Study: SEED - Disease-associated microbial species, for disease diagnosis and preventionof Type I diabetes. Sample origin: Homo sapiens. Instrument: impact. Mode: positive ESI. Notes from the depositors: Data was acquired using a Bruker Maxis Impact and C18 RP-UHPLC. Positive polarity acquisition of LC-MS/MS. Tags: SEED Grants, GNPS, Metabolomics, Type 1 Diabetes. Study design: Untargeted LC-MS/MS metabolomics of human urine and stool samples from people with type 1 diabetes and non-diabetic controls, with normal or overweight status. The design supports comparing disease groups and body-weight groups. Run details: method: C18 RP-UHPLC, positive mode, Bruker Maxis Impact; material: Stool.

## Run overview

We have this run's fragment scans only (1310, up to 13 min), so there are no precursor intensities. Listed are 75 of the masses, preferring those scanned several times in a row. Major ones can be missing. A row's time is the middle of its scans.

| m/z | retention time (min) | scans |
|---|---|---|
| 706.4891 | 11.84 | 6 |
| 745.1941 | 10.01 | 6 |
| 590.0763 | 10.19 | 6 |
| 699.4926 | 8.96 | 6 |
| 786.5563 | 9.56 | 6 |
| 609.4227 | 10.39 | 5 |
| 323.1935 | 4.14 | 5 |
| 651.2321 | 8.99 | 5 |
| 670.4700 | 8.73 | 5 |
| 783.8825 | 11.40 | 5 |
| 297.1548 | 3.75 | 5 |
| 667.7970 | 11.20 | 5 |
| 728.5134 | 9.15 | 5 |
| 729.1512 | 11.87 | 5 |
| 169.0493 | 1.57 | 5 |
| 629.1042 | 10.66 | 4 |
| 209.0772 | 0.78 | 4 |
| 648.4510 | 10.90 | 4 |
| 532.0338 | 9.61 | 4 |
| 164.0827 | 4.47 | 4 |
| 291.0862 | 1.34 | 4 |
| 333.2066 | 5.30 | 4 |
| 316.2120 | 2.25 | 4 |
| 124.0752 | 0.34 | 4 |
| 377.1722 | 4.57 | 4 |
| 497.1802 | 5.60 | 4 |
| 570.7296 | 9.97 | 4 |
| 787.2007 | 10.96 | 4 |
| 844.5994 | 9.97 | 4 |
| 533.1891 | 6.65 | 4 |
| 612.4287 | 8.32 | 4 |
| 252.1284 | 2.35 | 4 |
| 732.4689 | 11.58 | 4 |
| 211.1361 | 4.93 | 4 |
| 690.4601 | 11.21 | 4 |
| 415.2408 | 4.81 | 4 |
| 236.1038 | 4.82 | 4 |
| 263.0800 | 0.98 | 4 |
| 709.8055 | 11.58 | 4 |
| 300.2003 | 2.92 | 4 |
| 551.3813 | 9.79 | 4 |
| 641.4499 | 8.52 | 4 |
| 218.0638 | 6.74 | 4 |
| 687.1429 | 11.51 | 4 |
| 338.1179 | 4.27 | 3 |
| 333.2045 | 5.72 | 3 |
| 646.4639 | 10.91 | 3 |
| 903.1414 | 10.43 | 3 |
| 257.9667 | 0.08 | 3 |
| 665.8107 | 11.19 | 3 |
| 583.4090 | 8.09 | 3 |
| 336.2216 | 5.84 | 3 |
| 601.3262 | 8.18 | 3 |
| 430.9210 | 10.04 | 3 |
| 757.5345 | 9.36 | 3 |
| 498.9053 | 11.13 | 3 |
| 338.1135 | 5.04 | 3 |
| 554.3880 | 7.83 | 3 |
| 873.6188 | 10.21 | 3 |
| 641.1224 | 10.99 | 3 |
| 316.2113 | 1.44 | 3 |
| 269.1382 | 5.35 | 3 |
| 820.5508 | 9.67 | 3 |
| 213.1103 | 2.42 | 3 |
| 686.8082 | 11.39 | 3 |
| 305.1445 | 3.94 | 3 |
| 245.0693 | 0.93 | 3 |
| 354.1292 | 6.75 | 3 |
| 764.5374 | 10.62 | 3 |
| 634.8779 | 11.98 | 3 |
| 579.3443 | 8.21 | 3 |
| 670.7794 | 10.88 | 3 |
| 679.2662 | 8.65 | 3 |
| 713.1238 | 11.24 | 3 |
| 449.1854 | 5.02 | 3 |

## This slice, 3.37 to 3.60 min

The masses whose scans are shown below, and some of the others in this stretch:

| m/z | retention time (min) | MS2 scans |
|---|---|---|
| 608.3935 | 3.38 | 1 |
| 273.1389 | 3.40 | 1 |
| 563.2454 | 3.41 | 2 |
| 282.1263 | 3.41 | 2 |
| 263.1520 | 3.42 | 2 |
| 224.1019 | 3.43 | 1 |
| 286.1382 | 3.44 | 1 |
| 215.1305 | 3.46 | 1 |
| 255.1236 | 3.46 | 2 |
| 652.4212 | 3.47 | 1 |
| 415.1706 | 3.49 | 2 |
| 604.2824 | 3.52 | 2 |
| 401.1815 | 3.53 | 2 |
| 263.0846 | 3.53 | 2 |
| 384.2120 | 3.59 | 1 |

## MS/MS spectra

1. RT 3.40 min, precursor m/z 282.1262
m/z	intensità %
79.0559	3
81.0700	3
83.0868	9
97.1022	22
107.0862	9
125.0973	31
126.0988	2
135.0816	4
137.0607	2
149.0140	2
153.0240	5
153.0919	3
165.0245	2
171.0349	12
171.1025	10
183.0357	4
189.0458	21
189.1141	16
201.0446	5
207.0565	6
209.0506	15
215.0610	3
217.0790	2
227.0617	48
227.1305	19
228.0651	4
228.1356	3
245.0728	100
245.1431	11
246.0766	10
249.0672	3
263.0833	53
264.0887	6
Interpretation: By mass alone: 107.0862 C8H11+, 97.1022 C7H13+, 83.0868 C6H11+. Candidate ion formulas, none certain: C15H21ClNO2+, score 0.32. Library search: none.

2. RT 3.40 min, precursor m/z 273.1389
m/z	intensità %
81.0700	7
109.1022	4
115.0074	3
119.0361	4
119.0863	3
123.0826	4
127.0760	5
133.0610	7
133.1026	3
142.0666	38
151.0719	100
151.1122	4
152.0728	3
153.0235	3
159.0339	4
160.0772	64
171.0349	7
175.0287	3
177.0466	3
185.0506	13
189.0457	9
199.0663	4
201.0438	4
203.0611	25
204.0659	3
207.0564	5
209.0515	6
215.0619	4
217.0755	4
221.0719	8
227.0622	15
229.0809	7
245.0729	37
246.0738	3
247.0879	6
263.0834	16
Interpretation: Reads as calcium adduct ion (CaC12H25O4+). Confidence 0.55.

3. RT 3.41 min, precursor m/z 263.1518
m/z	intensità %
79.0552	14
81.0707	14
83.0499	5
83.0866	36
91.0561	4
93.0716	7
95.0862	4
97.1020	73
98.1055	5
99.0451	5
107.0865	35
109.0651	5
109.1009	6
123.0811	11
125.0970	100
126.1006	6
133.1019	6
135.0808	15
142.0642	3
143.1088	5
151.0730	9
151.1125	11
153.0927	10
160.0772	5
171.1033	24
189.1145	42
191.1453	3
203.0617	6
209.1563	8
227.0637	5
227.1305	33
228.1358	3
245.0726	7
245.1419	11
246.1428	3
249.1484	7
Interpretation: Likely the lipid MG 9:1;O2 (C12H22O6, [M+H]+). Confidence 0.76.
Peak formulas, by exact mass: 227.1305: C12H19O4+ loss of 2 H2O | 189.1145: C9H17O4+ loss of C3H6O2 | 171.1033: C9H15O3+ loss of C3H8O3 | 153.0927: C9H13O2+ | 151.1125: C10H15O+ | 135.0808: C9H11O+ | 133.1019: C10H13+ | 125.0970: C8H13O+ | 123.0811: C8H11O+ | 109.1009: C8H13+ | 109.0651: C7H9O+ | 107.0865: C8H11+ | 99.0451: C5H7O2+ | 97.1020: C7H13+ | 93.0716: C7H9+ | 83.0866: C6H11+ | 83.0499: C5H7O+ | 81.0707: C6H9+ | 79.0552: C6H7+

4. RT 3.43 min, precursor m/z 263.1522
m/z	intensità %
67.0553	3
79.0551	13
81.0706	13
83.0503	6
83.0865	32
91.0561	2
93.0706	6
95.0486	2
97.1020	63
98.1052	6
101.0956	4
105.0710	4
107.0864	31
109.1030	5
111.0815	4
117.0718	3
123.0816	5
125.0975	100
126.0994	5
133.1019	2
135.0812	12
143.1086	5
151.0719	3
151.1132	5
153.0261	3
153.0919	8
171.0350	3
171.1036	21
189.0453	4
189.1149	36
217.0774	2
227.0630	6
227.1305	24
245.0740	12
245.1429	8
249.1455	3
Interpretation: A weak lead: MG 9:1;O2, C12H22O6, [M+H]+. This scan alone may not settle the call. Confidence 0.70.
Peak formulas, by exact mass: 227.1305: C12H19O4+ loss of 2 H2O | 171.1036: C9H15O3+ loss of C3H8O3 | 153.0919: C9H13O2+ | 151.1132: C10H15O+ | 143.1086: C8H15O2+ | 135.0812: C9H11O+ | 125.0975: C8H13O+ | 123.0816: C8H11O+ | 109.1030: C8H13+ | 107.0864: C8H11+ | 105.0710: C8H9+ | 101.0956: C6H13O+ | 97.1020: C7H13+ | 93.0706: C7H9+ | 83.0865: C6H11+ | 83.0503: C5H7O+ | 81.0706: C6H9+ | 79.0551: C6H7+

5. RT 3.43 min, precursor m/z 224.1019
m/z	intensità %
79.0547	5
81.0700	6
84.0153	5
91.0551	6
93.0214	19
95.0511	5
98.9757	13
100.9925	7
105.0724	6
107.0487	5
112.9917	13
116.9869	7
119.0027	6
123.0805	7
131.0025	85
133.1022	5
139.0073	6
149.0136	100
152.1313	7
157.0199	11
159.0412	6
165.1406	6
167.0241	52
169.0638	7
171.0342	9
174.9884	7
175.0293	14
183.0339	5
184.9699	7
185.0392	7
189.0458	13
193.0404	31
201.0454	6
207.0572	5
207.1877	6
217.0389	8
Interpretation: By mass alone: 95.0511 C6H7O+. No confident formula. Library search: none.

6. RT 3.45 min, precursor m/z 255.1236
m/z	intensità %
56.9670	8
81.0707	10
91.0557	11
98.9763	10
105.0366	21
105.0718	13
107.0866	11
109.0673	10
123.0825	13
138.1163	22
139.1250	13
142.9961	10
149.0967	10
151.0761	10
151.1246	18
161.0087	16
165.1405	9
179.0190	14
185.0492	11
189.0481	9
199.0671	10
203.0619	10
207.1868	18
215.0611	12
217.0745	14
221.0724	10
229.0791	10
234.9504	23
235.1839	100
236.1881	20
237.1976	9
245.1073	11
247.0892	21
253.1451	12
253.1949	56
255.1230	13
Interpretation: Best ion formula, uncertain: C13H19O5+. This scan alone may not settle the call. Much of the strong signal is not assigned to this ion.

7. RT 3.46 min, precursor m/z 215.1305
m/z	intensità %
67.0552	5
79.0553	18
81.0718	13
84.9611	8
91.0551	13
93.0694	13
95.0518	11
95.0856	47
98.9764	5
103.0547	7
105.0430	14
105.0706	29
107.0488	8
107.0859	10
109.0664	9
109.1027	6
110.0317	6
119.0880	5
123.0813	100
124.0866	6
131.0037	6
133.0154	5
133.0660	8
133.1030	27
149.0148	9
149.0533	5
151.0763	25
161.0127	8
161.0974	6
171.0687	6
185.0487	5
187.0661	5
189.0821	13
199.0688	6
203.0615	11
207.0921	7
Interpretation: Ion C11H19O4+, likely [M+H]+ of C11H18O4; structure open. This scan alone may not settle the call. Confidence 0.91.
Peak formulas, by exact mass: 161.0974: C11H13O+ loss of 3 H2O | 151.0763: C9H11O2+ | 133.1030: C10H13+ | 133.0660: C9H9O+ | 123.0813: C8H11O+ loss of C3H8O3 | 109.1027: C8H13+ | 109.0664: C7H9O+ | 107.0859: C8H11+ | 107.0488: C7H7O+ | 105.0706: C8H9+ | 103.0547: C8H7+ | 95.0856: C7H11+ | 93.0694: C7H9+ | 91.0551: C7H7+ | 81.0718: C6H9+ | 79.0553: C6H7+ | 67.0552: C5H7+

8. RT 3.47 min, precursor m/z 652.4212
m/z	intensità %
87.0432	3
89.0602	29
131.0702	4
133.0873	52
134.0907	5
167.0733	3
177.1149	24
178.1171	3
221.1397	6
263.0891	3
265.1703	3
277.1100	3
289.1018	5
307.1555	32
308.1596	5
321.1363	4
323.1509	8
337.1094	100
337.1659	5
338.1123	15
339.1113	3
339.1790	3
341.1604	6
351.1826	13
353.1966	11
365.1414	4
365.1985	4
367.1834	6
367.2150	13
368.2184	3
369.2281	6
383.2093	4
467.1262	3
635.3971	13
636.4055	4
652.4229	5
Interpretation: Precursor loses NH3 to 635.3971. By mass alone: 89.0602 C4H9O2+. Possible markers: 89.0602 (polyethylene glycol unit). Candidate ion formulas, none certain: C32H63NO10P+, score 0.27. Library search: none.

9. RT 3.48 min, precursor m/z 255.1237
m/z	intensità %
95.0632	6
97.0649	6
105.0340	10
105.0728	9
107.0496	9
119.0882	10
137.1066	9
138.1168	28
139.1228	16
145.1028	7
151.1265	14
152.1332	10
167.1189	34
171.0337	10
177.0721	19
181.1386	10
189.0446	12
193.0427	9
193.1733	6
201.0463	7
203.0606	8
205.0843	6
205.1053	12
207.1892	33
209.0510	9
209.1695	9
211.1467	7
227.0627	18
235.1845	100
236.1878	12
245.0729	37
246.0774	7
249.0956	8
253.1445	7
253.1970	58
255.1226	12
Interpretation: Best ion formula, uncertain: C13H19O5+. This scan alone may not settle the call. Much of the strong signal is not assigned to this ion.

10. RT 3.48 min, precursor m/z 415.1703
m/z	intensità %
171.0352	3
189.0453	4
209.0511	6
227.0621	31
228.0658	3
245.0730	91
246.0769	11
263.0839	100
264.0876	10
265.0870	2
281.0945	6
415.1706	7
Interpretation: Candidate ion formulas, none certain: C22H27N2O4S+, score 0.36. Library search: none.

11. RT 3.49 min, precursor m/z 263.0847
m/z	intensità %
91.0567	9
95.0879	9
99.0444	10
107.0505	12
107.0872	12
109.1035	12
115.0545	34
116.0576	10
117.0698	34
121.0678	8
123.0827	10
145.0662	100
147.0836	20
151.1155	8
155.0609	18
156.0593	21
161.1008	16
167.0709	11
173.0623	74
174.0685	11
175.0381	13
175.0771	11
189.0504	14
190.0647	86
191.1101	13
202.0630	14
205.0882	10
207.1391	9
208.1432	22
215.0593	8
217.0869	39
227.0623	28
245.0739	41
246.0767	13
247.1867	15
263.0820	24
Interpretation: Precursor loses H2O to 245.0739, 2 H2O to 227.0623. By mass alone: 107.0872 C8H11+. Candidate ion formulas, none certain: C13H12FN2O3+, score 0.29. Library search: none.

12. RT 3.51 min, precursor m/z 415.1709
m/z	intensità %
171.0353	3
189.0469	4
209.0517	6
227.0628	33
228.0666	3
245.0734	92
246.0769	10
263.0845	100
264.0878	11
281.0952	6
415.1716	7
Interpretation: Candidate ion formulas, none certain: C22H27N2O4S+, score 0.18. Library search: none.

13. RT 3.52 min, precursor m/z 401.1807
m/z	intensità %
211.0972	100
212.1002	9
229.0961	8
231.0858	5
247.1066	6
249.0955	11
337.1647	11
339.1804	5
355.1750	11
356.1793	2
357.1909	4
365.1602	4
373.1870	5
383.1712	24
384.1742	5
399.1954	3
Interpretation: Precursor loses H2O to 383.1712, CH2O2 to 355.1750, CH2O2 + H2O to 337.1647. No confident formula. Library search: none.

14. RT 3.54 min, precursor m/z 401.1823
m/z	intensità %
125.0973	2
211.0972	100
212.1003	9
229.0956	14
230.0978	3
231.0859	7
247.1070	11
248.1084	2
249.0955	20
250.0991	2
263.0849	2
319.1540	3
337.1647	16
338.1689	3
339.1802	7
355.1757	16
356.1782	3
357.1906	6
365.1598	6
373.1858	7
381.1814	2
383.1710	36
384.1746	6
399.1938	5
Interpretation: Precursor loses H2O to 383.1710, CH2O2 to 355.1757, CH2O2 + H2O to 337.1647. No confident formula. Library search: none.

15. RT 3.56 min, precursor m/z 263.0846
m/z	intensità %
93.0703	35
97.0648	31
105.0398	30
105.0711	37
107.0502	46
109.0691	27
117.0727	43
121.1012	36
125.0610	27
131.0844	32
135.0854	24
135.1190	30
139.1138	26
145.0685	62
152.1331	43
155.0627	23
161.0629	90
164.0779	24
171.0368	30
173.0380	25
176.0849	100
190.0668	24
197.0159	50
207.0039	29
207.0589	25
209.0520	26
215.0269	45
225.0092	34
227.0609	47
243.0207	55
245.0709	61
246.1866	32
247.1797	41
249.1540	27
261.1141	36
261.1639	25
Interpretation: Precursor loses 3 H2O to 209.0520. Candidate ion formulas, none certain: C13H15N2O2S+, score 0.36. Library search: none.

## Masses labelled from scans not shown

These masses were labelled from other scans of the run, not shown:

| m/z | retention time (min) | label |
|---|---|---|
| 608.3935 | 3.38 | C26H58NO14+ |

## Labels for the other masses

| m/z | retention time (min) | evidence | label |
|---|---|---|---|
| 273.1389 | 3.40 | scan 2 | probably a calcium adduct ion |
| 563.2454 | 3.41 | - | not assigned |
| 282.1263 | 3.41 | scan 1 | not assigned |
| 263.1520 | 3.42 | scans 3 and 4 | likely MG 9:1;O2, C12H22O6 [M+H]+ |
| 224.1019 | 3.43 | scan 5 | not assigned |
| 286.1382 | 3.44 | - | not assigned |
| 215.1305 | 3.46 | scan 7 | probably C11H18O4 [M+H]+ |
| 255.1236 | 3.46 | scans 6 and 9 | tentatively C13H19O5+ (the spectrum may be mixed) |
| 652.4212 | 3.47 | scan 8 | not assigned |
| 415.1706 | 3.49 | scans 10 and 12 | not assigned |
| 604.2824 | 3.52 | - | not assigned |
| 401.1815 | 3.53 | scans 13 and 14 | not assigned |
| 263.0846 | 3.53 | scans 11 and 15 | not assigned |
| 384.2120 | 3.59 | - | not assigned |